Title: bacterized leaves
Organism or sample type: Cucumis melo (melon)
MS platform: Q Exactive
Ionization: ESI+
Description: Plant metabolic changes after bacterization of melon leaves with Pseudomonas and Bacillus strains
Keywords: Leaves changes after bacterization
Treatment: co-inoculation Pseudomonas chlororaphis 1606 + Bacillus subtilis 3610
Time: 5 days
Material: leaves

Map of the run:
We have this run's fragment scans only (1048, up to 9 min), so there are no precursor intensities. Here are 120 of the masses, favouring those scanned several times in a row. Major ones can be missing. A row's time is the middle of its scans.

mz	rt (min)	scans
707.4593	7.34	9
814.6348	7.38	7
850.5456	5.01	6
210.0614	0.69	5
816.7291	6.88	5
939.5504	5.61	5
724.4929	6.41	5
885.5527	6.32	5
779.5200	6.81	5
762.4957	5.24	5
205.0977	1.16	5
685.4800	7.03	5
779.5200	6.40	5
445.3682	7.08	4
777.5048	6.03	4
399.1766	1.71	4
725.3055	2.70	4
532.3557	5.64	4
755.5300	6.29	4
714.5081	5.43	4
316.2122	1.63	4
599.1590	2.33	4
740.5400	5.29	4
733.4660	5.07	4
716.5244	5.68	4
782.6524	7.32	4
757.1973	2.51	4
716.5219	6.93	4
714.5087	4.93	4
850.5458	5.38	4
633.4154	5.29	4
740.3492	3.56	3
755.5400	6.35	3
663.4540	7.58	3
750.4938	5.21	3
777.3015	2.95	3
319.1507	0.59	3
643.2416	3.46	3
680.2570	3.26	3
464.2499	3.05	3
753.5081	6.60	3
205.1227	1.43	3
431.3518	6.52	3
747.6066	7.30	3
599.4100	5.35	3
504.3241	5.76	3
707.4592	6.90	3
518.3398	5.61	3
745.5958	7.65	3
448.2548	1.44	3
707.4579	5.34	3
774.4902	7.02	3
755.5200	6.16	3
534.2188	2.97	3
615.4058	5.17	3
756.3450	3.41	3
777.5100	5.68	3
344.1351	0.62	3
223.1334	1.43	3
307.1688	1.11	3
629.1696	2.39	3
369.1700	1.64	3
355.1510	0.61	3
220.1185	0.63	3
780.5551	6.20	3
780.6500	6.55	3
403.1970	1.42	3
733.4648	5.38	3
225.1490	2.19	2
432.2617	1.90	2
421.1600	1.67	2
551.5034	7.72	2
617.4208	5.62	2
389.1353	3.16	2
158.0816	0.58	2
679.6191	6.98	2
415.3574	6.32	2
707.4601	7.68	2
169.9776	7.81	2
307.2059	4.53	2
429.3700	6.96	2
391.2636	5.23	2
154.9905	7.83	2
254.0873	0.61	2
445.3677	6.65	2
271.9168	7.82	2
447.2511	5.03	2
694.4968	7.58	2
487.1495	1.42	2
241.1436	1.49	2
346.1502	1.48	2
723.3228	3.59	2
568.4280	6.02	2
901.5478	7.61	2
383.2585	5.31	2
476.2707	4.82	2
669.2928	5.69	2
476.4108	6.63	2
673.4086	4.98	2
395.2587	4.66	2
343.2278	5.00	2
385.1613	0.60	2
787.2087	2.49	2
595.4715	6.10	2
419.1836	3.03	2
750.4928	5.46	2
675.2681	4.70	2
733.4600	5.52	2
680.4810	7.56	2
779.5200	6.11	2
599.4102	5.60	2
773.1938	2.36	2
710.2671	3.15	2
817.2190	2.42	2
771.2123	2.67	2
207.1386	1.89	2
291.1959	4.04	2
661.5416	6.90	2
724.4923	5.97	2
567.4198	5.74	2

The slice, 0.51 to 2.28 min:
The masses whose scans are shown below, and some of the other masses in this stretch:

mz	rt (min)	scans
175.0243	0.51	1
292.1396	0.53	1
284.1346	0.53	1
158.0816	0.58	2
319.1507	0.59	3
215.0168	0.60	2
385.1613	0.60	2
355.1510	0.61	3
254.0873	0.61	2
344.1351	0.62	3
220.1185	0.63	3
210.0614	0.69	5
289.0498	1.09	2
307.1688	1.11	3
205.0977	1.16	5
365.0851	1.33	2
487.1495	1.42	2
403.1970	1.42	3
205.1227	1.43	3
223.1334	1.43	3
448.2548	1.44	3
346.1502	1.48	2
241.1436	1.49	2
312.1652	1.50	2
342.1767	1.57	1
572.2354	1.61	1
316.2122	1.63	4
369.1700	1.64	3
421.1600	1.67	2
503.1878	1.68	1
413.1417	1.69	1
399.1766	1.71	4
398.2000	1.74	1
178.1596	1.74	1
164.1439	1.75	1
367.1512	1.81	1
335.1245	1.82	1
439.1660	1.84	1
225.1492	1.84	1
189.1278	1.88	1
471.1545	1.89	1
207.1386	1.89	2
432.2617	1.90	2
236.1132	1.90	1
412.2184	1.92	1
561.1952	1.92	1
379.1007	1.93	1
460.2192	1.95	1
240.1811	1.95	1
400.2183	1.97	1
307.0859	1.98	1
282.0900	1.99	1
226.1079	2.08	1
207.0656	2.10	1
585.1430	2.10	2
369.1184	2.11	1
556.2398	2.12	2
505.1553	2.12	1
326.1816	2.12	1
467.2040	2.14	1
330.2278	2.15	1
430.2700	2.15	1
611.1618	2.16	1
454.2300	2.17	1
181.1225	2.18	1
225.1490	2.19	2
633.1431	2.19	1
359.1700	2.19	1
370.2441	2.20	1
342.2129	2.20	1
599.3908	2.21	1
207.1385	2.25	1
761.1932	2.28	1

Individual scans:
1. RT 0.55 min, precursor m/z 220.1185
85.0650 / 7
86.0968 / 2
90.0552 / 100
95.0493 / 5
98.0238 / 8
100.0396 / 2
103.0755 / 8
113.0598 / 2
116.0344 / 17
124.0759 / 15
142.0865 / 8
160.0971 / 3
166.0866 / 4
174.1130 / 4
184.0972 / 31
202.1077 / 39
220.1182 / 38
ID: [M+H]+ of pantothenic acid (C9H17NO5); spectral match. CC(C)(CO)C(O)C(=O)NCCC(=O)O. Class: Organic oxygen compounds / Organooxygen compounds.
Annotated peaks:
  m/z 220.1182 precursor
  m/z 202.1077 C9H16NO4+
  m/z 184.0972 C9H14NO3+
  m/z 174.1130 C8H16NO3+
  m/z 166.0866 C9H12NO2+
  m/z 160.0971 C7H14NO3+
  m/z 142.0865 C7H12NO2+
  m/z 124.0759 C7H10NO+
  m/z 116.0344 C4H6NO3+
  m/z 113.0598 C6H9O2+
  m/z 103.0755 C5H11O2+
  m/z 100.0396 C4H6NO2+
  m/z 98.0238 C4H4NO2+
  m/z 95.0493 C6H7O+
  m/z 90.0552 C3H8NO2+
  m/z 86.0968 C5H12N+
  m/z 85.0650 C5H9O+

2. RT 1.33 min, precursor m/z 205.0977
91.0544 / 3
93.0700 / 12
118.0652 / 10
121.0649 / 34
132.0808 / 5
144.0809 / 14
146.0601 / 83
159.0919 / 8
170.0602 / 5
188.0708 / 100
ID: Neutral formula C11H12N2O2 ([M+H]+); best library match Tryptophan, SMILES NC(Cc1c[nH]c2ccccc12)C(=O)O. Ambiguous: O=C(O)CNCc1c[nH]c2ccccc12 fits too. Compound class: Organoheterocyclic compounds / Indoles and derivatives.
Annotated peaks:
  m/z 188.0708 C11H10NO2+
  m/z 170.0602 C11H8NO+
  m/z 159.0919 C10H11N2+
  m/z 146.0601 C9H8NO+
  m/z 144.0809 C10H10N+
  m/z 132.0808 C9H10N+
  m/z 118.0652 C8H8N+

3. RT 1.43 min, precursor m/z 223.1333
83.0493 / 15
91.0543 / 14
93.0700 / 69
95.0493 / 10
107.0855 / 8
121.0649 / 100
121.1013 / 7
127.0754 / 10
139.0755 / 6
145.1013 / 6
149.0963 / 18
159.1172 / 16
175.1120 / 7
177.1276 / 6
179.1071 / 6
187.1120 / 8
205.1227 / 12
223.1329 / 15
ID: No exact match. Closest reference: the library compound, CC(=O)CCCCC(=O)CCCCC(=O)O ([M+H-H2O]+ 211.1329), shifted by +12.0000 (+C). That gives C13H19O3+. Treat the relationship as a lead only.
Annotated peaks:
  m/z 223.1329 precursor
  m/z 205.1227 C13H17O2+
  m/z 187.1120 C13H15O+
  m/z 177.1276 C12H17O+
  m/z 175.1120 C12H15O+
  m/z 159.1172 C12H15+
  m/z 145.1013 C11H13+
  m/z 139.0755 C8H11O2+
  m/z 127.0754 C7H11O2+
  m/z 121.1013 C9H13+
  m/z 121.0649 C8H9O+
  m/z 107.0855 C8H11+
  m/z 95.0493 C6H7O+
  m/z 93.0700 C7H9+
  m/z 91.0543 C7H7+
  m/z 83.0493 C5H7O+

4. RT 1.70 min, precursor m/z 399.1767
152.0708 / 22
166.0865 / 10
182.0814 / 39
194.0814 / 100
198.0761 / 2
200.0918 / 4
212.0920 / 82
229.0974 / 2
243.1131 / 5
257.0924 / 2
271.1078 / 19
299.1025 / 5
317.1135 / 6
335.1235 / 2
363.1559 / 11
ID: Ion formula probably C18H27N2O8+.
Annotated peaks:
  m/z 363.1559 C18H23N2O6+
  m/z 317.1135 C16H17N2O5+
  m/z 299.1025 C16H15N2O4+
  m/z 271.1078 C15H15N2O3+
  m/z 212.0920 C10H14NO4+
  m/z 194.0814 C10H12NO3+
  m/z 182.0814 C9H12NO3+
  m/z 166.0865 C9H12NO2+
  m/z 152.0708 C8H10NO2+

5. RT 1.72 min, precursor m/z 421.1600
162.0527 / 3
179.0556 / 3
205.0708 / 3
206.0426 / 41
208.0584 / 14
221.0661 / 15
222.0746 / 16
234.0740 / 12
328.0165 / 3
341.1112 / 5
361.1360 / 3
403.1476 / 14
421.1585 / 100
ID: Ion formula probably C18H26N2NaO8+.
Annotated peaks:
  m/z 421.1585 precursor
  m/z 403.1476 C18H24N2NaO7+
  m/z 361.1360 C16H22N2NaO6+
  m/z 234.0740 C10H13NNaO4+
  m/z 222.0746 C9H13NNaO4+
  m/z 221.0661 C8H13O7+
  m/z 208.0584 C8H11NNaO4+
  m/z 206.0426 C8H9NNaO4+
  m/z 205.0708 C8H13O6+
  m/z 179.0556 C6H11O6+
  m/z 162.0527 C7H9NNaO2+

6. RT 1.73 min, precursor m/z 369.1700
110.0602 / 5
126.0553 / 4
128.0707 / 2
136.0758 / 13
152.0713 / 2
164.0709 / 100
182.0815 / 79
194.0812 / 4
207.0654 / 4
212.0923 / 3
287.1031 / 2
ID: Low-mass fragments fit 136.0758 C8H10NO+, 110.0602 C6H8NO+. Ranked ion formulas (unconfirmed): C14H29N2O7S+, score 0.18; C16H26N4O4P+, score 0.10.

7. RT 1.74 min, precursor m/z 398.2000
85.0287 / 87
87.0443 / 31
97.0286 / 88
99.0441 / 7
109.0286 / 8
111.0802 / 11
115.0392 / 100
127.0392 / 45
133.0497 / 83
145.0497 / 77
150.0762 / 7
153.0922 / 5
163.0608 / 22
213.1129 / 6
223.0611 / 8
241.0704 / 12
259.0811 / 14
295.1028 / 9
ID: Tentatively C=C(C)CCOC1OC(COC2OCC(O)C(O)C2O)C(O)C(O)C1O or a related isomer (C16H28O10, [M+NH4]+). Class: Fatty Acyls.
Annotated peaks:
  m/z 295.1028 C11H19O9+
  m/z 213.1129 C11H17O4+
  m/z 163.0608 C6H11O5+
  m/z 153.0922 C9H13O2+
  m/z 150.0762 C5H12NO4+
  m/z 145.0497 C6H9O4+
  m/z 133.0497 C5H9O4+
  m/z 127.0392 C6H7O3+
  m/z 115.0392 C5H7O3+
  m/z 111.0802 C7H11O+
  m/z 109.0286 C6H5O2+
  m/z 99.0441 C5H7O2+
  m/z 97.0286 C5H5O2+
  m/z 87.0443 C4H7O2+
  m/z 85.0287 C4H5O2+
Structure candidates for C16H28O10 [M+NH4]+, most likely first:
  C=C(C)CCOC1OC(COC2OCC(O)C(O)C2O)C(O)C(O)C1O (0.08)
  C=C(C)CCOC1OC(COC2OC(CO)C(O)C2O)C(O)C(O)C1O (0.05)
  CCC=CCOC1OC(COC2OCC(O)C(O)C2O)C(O)C(O)C1O (0.05)
  something else (0.82)

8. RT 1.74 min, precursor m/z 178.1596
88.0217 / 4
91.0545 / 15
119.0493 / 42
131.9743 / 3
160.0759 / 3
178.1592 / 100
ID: Ion formula probably C12H20N+. This scan alone may not settle the call.

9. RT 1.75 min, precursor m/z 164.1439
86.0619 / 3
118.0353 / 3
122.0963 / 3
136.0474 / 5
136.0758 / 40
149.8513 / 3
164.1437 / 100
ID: Ion formula probably C11H18N+. This scan alone may not settle the call.

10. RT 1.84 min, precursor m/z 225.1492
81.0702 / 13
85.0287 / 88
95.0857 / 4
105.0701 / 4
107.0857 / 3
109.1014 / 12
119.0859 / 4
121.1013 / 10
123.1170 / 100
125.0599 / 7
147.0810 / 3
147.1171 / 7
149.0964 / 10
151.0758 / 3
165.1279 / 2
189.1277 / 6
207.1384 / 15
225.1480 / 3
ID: Ion formula C13H21O3+; adduct and structure open.
Annotated peaks:
  m/z 225.1480 precursor
  m/z 207.1384 C13H19O2+
  m/z 189.1277 C13H17O+
  m/z 149.0964 C10H13O+
  m/z 147.1171 C11H15+
  m/z 125.0599 C7H9O2+
  m/z 123.1170 C9H15+
  m/z 121.1013 C9H13+
  m/z 119.0859 C9H11+
  m/z 109.1014 C8H13+
  m/z 105.0701 C8H9+
  m/z 85.0287 C4H5O2+
  m/z 81.0702 C6H9+

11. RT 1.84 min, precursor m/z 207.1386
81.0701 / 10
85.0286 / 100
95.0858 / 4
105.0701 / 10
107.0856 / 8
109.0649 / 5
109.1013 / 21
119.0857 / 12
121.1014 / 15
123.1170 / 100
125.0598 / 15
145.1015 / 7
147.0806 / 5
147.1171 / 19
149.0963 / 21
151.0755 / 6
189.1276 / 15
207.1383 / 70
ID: Ion formula C13H19O2+; adduct and structure open.
Annotated peaks:
  m/z 207.1383 precursor
  m/z 189.1276 C13H17O+
  m/z 151.0755 C9H11O2+
  m/z 149.0963 C10H13O+
  m/z 147.1171 C11H15+
  m/z 147.0806 C10H11O+
  m/z 145.1015 C11H13+
  m/z 125.0598 C7H9O2+
  m/z 123.1170 C9H15+
  m/z 121.1014 C9H13+
  m/z 119.0857 C9H11+
  m/z 109.1013 C8H13+
  m/z 109.0649 C7H9O+
  m/z 107.0856 C8H11+
  m/z 105.0701 C8H9+
  m/z 95.0858 C7H11+
  m/z 85.0286 C4H5O2+
  m/z 81.0701 C6H9+

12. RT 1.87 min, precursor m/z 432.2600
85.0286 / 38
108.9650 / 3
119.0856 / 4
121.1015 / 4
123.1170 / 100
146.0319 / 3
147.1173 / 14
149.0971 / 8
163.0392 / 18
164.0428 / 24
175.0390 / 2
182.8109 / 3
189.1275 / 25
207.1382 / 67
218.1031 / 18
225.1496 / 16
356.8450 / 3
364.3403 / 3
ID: C21H38NO8+; most likely C21H34O8 as [M+NH4]+. No structure assigned.
Annotated peaks:
  m/z 225.1496 C13H21O3+
  m/z 218.1031 C9H16NO5+
  m/z 207.1382 C13H19O2+
  m/z 189.1275 C13H17O+
  m/z 163.0392 C9H7O3+
  m/z 149.0971 C10H13O+
  m/z 147.1173 C11H15+
  m/z 123.1170 C9H15+
  m/z 85.0286 C4H5O2+

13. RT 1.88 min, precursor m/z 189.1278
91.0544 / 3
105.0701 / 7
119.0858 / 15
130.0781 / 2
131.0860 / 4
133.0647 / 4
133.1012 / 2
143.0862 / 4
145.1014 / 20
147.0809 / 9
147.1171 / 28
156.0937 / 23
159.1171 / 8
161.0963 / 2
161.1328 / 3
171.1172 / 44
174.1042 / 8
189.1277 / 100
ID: Ion formula C13H17O+; adduct and structure open.
Annotated peaks:
  m/z 189.1277 precursor
  m/z 174.1042 C12H14O+•
  m/z 171.1172 C13H15+
  m/z 161.1328 C12H17+
  m/z 161.0963 C11H13O+
  m/z 159.1171 C12H15+
  m/z 156.0937 C12H12+•
  m/z 147.1171 C11H15+
  m/z 147.0809 C10H11O+
  m/z 145.1014 C11H13+
  m/z 143.0862 C11H11+
  m/z 133.1012 C10H13+
  m/z 133.0647 C9H9O+
  m/z 131.0860 C10H11+
  m/z 119.0858 C9H11+
  m/z 105.0701 C8H9+
  m/z 91.0544 C7H7+

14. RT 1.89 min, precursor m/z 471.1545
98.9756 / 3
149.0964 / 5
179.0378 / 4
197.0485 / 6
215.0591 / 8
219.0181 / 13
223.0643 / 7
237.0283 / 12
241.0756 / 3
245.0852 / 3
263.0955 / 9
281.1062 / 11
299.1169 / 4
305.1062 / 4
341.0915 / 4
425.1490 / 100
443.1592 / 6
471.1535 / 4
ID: Neutral losses: CH2O2 to 425.1490. Low-mass fragments fit 149.0964 C10H13O+.

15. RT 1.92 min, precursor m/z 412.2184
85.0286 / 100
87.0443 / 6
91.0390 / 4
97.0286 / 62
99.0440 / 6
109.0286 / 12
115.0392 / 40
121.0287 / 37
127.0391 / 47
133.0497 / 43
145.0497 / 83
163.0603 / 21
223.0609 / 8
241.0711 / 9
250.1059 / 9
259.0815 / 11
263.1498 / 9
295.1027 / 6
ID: Likely 3-Hexenylvicianoside, CCC=CCCOC1OC(COC2OCC(O)C(O)C2O)C(O)C(O)C1O or a close isomer (C17H30O10, [M+NH4]+). Class: Fatty Acyls.
Annotated peaks:
  m/z 295.1027 C11H19O9+
  m/z 263.1498 C12H23O6+
  m/z 223.0609 C11H11O5+
  m/z 163.0603 C6H11O5+
  m/z 145.0497 C6H9O4+
  m/z 133.0497 C5H9O4+
  m/z 127.0391 C6H7O3+
  m/z 121.0287 C7H5O2+
  m/z 115.0392 C5H7O3+
  m/z 109.0286 C6H5O2+
  m/z 99.0440 C5H7O2+
  m/z 97.0286 C5H5O2+
  m/z 87.0443 C4H7O2+
  m/z 85.0286 C4H5O2+
Structure candidates for C17H30O10 [M+NH4]+, most likely first:
  3-Hexenylvicianoside, CCC=CCCOC1OC(COC2OCC(O)C(O)C2O)C(O)C(O)C1O (0.39)
  CCC=CCCOC1OC(COC2OC(CO)C(O)C2O)C(O)C(O)C1O (0.09)
  CCC=CCCOC1OC(COC2OCC(O)(CO)C2O)C(O)C(O)C1O (0.04)
  something else (0.48)

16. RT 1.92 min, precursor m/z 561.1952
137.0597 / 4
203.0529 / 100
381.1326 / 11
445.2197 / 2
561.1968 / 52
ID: Likely Tanegoside (Not validated), COc1cc(C2OCC(C(OC3OC(CO)C(O)C(O)C3O)c3ccc(O)c(OC)c3)C2CO)ccc1O or a close isomer (C26H34O12, [M+Na]+). Class: Lignan glycosides.
Annotated peaks:
  m/z 561.1968 precursor
  m/z 381.1326 C20H22NaO6+
  m/z 203.0529 C6H12NaO6+
  m/z 137.0597 C8H9O2+
Structure candidates for C26H34O12 [M+Na]+, most likely first:
  Tanegoside (Not validated), COc1cc(C2OCC(C(OC3OC(CO)C(O)C(O)C3O)c3ccc(O)c(OC)c3)C2CO)ccc1O (0.18)
  something else (0.82)

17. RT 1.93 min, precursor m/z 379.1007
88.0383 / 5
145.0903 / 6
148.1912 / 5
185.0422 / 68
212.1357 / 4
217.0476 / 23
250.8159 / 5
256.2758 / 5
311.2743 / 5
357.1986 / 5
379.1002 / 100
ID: C16H20NaO9+; most likely C16H20O9 as [M+Na]+. No structure assigned.
Annotated peaks:
  m/z 379.1002 precursor
  m/z 217.0476 C10H10NaO4+
  m/z 185.0422 C6H10NaO5+
Structure candidates for C16H20O9 [M+Na]+, most likely first:
  COc1cc(C=CC(=O)O)ccc1OC1OC(CO)C(O)C(O)C1O (0.27)
  COc1ccc(C=CC(=O)O)cc1OC1OC(CO)C(O)C(O)C1O (0.12)
  Feruloyl Hexoside, COc1cc(C=CC(=O)OC2OC(CO)C(O)C(O)C2O)ccc1O (0.08)
  Gentiopicroside, C=CC1C2=CCOC(=O)C2=COC1OC1OC(CO)C(O)C(O)C1O (0.07)
  COc1ccc(C=CC(=O)O)c(OC2OC(CO)C(O)C(O)C2O)c1 (0.04)
  something else (0.42)

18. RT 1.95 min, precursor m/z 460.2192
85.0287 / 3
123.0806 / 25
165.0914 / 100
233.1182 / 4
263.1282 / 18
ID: Ion formula probably C21H34NO10+.
Annotated peaks:
  m/z 263.1282 C15H19O4+
  m/z 165.0914 C10H13O2+
  m/z 123.0806 C8H11O+

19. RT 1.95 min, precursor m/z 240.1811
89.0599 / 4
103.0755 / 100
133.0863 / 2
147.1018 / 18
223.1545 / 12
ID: C10H22O5, seen as [M+NH4]+; assigned to Tetraglyme, COCCOCCOCCOCCOC. Class: Organooxygen compounds.
Annotated peaks:
  m/z 223.1545 C10H23O5+
  m/z 147.1018 C7H15O3+
  m/z 103.0755 C5H11O2+
Structure candidates for C10H22O5 [M+NH4]+, most likely first:
  Tetraglyme, COCCOCCOCCOCCOC (0.97)
  something else (0.03)

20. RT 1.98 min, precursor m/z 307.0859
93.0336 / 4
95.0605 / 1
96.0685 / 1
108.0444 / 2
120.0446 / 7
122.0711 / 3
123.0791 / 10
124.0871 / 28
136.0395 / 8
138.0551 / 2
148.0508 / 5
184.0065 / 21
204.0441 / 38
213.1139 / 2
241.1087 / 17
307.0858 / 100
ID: [M+H]+ of C13H14N4O3S, probably Cc1cc(C)nc(NS(=O)(=O)c2ccc(NC=O)cc2)n1. Class: Benzene and substituted derivatives.
Annotated peaks:
  m/z 307.0858 precursor
  m/z 241.1087 C13H13N4O+
  m/z 213.1139 C12H13N4+
  m/z 204.0441 C6H10N3O3S+
  m/z 184.0065 C7H6NO3S+
  m/z 148.0508 C7H6N3O+
  m/z 138.0551 C7H8NO2+
  m/z 136.0395 C7H6NO2+
  m/z 124.0871 C6H10N3+
  m/z 123.0791 C6H9N3+•
  m/z 122.0711 C6H8N3+
  m/z 120.0446 C7H6NO+
  m/z 108.0444 C6H6NO+
  m/z 93.0336 C6H5O+
Structure candidates for C13H14N4O3S [M+H]+, most likely first:
  Cc1cc(C)nc(NS(=O)(=O)c2ccc(NC=O)cc2)n1 (0.73)
  something else (0.27)

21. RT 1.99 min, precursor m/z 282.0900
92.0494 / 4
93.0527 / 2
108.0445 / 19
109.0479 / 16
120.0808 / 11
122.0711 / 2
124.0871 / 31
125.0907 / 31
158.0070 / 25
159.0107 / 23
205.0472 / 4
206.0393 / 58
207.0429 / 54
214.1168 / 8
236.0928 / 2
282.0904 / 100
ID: Low-mass fragments fit 124.0871 C6H10N3+, 120.0808 C8H10N+, 108.0445 C6H6NO+, 92.0494 C6H6N+.

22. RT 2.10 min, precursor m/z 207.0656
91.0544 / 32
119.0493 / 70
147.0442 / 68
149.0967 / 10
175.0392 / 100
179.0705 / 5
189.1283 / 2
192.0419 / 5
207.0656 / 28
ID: Ion formula C11H11O4+; adduct and structure open. Class: Cinnamic acids and derivatives.
Annotated peaks:
  m/z 207.0656 precursor
  m/z 179.0705 C10H11O3+
  m/z 175.0392 C10H7O3+
  m/z 147.0442 C9H7O2+
  m/z 119.0493 C8H7O+
  m/z 91.0544 C7H7+

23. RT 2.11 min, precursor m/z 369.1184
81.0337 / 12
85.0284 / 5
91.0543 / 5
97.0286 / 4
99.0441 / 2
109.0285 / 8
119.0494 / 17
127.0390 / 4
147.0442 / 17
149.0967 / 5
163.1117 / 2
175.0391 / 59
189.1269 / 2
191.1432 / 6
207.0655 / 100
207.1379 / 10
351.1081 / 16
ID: Ion formula C17H21O9+; adduct and structure open. Class: Cinnamic acids and derivatives.
Annotated peaks:
  m/z 351.1081 C17H19O8+
  m/z 207.1379 C13H19O2+
  m/z 207.0655 C11H11O4+
  m/z 191.1432 C13H19O+
  m/z 175.0391 C10H7O3+
  m/z 149.0967 C10H13O+
  m/z 147.0442 C9H7O2+
  m/z 119.0494 C8H7O+
  m/z 109.0285 C6H5O2+
  m/z 91.0543 C7H7+
  m/z 85.0284 C4H5O2+
  m/z 81.0337 C5H5O+

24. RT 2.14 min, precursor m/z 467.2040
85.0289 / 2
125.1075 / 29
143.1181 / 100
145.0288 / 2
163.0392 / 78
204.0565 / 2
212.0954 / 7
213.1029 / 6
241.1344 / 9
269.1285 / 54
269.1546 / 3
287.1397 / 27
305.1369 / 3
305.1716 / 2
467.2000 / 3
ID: Neutral losses: C6H12O6 to 287.1397. Low-mass fragments fit 143.1181 C7H15N2O+, 125.1075 C7H13N2+. Ranked ion formulas (unconfirmed): C22H31N2O9+, score 0.31; C23H35N2O4S2+, score 0.12.

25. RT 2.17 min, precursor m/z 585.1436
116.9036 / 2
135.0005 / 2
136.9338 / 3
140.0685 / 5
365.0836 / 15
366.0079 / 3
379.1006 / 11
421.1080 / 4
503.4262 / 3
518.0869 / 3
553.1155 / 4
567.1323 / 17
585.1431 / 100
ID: C23H30NaO16+; most likely C23H30O16 as [M+Na]+. No structure assigned. This scan alone may not settle the call.
Annotated peaks:
  m/z 585.1431 precursor
  m/z 567.1323 C23H28NaO15+
  m/z 553.1155 C22H26NaO15+
  m/z 518.0869 C18H23NaO16+•
  m/z 379.1006 C16H20NaO9+
  m/z 366.0079 C11H10O14+•
  m/z 365.0836 C15H18NaO9+

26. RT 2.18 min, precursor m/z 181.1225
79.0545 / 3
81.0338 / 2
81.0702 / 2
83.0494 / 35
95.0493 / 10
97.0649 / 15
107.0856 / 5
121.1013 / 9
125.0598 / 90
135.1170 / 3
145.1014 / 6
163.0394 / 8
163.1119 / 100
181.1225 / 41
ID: Ion formula C11H17O2+; adduct and structure open.
Annotated peaks:
  m/z 181.1225 precursor
  m/z 163.1119 C11H15O+
  m/z 145.1014 C11H13+
  m/z 125.0598 C7H9O2+
  m/z 121.1013 C9H13+
  m/z 107.0856 C8H11+
  m/z 97.0649 C6H9O+
  m/z 95.0493 C6H7O+
  m/z 83.0494 C5H7O+

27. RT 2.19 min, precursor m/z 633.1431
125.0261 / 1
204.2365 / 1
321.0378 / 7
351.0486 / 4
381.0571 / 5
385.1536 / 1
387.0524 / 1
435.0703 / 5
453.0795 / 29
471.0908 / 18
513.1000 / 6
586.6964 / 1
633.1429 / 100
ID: Tentatively Lutonarin, O=c1cc(-c2ccc(O)c(O)c2)oc2cc(OC3OC(CO)C(O)C(O)C3O)c(C3OC(CO)C(O)C(O)C3O)c(O)c12 or a related isomer (C27H30O16, [M+Na]+). Class: Flavonoids.
Annotated peaks:
  m/z 633.1429 precursor
  m/z 513.1000 C23H22NaO12+
  m/z 471.0908 C21H20NaO11+
  m/z 453.0795 C21H18NaO10+
  m/z 435.0703 C21H16NaO9+
  m/z 381.0571 C18H14NaO8+
  m/z 351.0486 C17H12NaO7+
  m/z 321.0378 C16H10NaO6+
Structure candidates for C27H30O16 [M+Na]+, most likely first:
  Lutonarin, O=c1cc(-c2ccc(O)c(O)c2)oc2cc(OC3OC(CO)C(O)C(O)C3O)c(C3OC(CO)C(O)C(O)C3O)c(O)c12 (0.20)
  Meloside L, O=c1cc(-c2ccc(O)c(O)c2)oc2cc(O)c(C3OC(CO)C(O)C(O)C3OC3OC(CO)C(O)C(O)C3O)c(O)c12 (0.06)
  2''-O-Galactopyranosylorientin, O=c1cc(-c2ccc(O)c(O)c2)oc2c(C3OC(CO)C(O)C(O)C3OC3OC(CO)C(O)C(O)C3O)c(O)cc(O)c12 (0.04)
  something else (0.70)

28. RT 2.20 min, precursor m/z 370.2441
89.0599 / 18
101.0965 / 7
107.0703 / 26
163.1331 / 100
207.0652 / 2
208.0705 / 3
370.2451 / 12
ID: Ranked ion formulas (unconfirmed): C16H36NO8+, score 0.75. The first would be C16H32O8 as [M+NH4]+. Under C16H36NO8+: fragment formulas: 163.1331 C8H19O3+, 107.0703 C4H11O3+, 101.0965 C6H13O+, 89.0599 C4H9O2+.

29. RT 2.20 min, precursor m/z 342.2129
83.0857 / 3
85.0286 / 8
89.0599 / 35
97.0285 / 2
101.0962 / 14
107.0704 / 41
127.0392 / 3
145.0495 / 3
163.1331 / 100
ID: Likely CCCCOCCOCCOC1OC(CO)C(O)C(O)C1O or a close isomer (C14H28O8, [M+NH4]+). Class: Organooxygen compounds.
Annotated peaks:
  m/z 163.1331 C8H19O3+
  m/z 107.0704 C4H11O3+
  m/z 101.0962 C6H13O+
  m/z 89.0599 C4H9O2+
  m/z 85.0286 C4H5O2+

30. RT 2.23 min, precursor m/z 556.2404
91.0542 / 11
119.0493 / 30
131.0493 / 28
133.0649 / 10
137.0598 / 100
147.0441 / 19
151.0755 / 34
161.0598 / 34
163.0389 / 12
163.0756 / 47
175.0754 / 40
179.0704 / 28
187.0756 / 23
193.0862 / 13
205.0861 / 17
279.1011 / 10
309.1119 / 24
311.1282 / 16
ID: Tentatively COc1cc(C(OC2OC(CO)C(O)C(O)C2O)C(CO)Oc2ccc(C=CCO)cc2OC)ccc1O or a related isomer (C26H34O12, [M+NH4]+).
Annotated peaks:
  m/z 279.1011 C18H15O3+
  m/z 205.0861 C12H13O3+
  m/z 193.0862 C11H13O3+
  m/z 187.0756 C12H11O2+
  m/z 179.0704 C10H11O3+
  m/z 175.0754 C11H11O2+
  m/z 163.0756 C10H11O2+
  m/z 163.0389 C9H7O3+
  m/z 161.0598 C10H9O2+
  m/z 151.0755 C9H11O2+
  m/z 147.0441 C9H7O2+
  m/z 137.0598 C8H9O2+
  m/z 133.0649 C9H9O+
  m/z 131.0493 C9H7O+
  m/z 119.0493 C8H7O+
  m/z 91.0542 C7H7+

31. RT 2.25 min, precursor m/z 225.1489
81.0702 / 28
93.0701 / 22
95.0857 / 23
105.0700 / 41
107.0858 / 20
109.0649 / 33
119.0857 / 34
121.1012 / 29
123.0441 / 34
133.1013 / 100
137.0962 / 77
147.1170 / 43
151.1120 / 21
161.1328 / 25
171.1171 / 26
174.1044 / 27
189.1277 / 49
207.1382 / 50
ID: Ion formula C13H21O3+; adduct and structure open.
Annotated peaks:
  m/z 207.1382 C13H19O2+
  m/z 189.1277 C13H17O+
  m/z 174.1044 C12H14O+•
  m/z 171.1171 C13H15+
  m/z 161.1328 C12H17+
  m/z 151.1120 C10H15O+
  m/z 147.1170 C11H15+
  m/z 137.0962 C9H13O+
  m/z 133.1013 C10H13+
  m/z 123.0441 C7H7O2+
  m/z 121.1012 C9H13+
  m/z 119.0857 C9H11+
  m/z 109.0649 C7H9O+
  m/z 107.0858 C8H11+
  m/z 105.0700 C8H9+
  m/z 95.0857 C7H11+
  m/z 93.0701 C7H9+
  m/z 81.0702 C6H9+

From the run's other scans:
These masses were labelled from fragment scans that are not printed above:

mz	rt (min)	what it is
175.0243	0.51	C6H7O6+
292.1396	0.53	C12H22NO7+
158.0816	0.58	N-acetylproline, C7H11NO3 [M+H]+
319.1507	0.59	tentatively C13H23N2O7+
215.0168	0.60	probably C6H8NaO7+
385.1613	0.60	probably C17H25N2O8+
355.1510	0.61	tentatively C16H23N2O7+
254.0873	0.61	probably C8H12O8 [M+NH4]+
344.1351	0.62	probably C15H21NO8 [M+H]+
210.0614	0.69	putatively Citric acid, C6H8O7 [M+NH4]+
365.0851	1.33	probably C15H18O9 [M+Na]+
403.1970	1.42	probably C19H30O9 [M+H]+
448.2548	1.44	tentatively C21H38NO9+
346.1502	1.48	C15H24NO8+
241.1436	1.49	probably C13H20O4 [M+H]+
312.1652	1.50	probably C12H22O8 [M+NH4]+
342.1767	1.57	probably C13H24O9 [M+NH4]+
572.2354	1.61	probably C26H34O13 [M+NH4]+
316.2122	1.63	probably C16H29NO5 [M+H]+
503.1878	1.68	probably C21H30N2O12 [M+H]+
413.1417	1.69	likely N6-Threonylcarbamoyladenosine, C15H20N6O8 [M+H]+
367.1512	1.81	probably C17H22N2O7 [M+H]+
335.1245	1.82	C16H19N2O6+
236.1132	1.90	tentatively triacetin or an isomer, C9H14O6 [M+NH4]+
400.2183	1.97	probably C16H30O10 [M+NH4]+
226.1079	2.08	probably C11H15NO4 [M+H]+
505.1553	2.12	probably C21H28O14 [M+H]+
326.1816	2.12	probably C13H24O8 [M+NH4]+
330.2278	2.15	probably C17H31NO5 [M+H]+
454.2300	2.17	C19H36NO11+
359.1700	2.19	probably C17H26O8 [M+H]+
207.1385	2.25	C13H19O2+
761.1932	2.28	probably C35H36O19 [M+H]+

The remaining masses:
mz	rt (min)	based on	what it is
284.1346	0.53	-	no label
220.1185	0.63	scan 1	putatively pantothenic acid, C9H17NO5 [M+H]+
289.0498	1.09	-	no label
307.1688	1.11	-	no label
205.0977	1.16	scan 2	putatively Tryptophan or an isomer, C11H12N2O2 [M+H]+
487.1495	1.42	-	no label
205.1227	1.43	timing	probably [M+H-2H2O]+ of the molecule that gives 241.1436 (C13H20O4)
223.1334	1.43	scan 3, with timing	probably [M+H-H2O]+ of the molecule that gives 241.1436 (C13H20O4)
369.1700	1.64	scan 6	no label
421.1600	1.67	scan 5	tentatively C18H26N2NaO8+
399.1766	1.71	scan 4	tentatively C18H27N2O8+
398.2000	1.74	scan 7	tentatively C=C(C)CCOC1OC(COC2OCC(O)C(O)C2O)C(O)C(O)C1O or an isomer, C16H28O10 [M+NH4]+
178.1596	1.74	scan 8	tentatively C12H20N+
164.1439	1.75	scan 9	tentatively C11H18N+
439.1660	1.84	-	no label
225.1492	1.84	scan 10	C13H21O3+
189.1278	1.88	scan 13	C13H17O+
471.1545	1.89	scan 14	no label
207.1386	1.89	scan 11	C13H19O2+
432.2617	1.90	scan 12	probably C21H34O8 [M+NH4]+
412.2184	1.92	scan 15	likely 3-Hexenylvicianoside or an isomer, C17H30O10 [M+NH4]+
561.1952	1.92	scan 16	likely Tanegoside (Not validated) or an isomer, C26H34O12 [M+Na]+
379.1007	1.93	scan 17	probably C16H20O9 [M+Na]+
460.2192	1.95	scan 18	tentatively C21H34NO10+
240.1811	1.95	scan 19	Tetraglyme, C10H22O5 [M+NH4]+, usually a lab contaminant
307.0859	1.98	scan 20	likely Cc1cc(C)nc(NS(=O)(=O)c2ccc(NC=O)cc2)n1, C13H14N4O3S [M+H]+
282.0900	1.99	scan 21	no label
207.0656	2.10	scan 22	C11H11O4+
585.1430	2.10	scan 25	probably C23H30O16 [M+Na]+
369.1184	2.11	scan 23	C17H21O9+
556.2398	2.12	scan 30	tentatively COc1cc(C(OC2OC(CO)C(O)C(O)C2O)C(CO)Oc2ccc(C=CCO)cc2OC)ccc1O or an isomer, C26H34O12 [M+NH4]+
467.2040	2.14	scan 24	no label
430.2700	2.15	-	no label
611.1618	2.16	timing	probably [M+H]+ of the molecule that gives 633.1431 (tentatively Lutonarin or an isomer)
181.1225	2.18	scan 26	C11H17O2+
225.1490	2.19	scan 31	C13H21O3+
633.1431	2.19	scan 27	tentatively Lutonarin or an isomer, C27H30O16 [M+Na]+
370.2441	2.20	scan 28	no label
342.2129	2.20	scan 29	likely CCCCOCCOCCOC1OC(CO)C(O)C(O)C1O or an isomer, C14H28O8 [M+NH4]+, usually a lab contaminant
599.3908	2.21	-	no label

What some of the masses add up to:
- At 1.49 min, 3 masses probably come from one molecule, C13H20O4: 241.1436 [M+H]+, 223.1334 [M+H-H2O]+ and 205.1227 [M+H-2H2O]+.
- At 2.19 min, 2 masses probably come from one molecule, tentatively Lutonarin or an isomer (C27H30O16): 633.1431 [M+Na]+ and 611.1618 [M+H]+.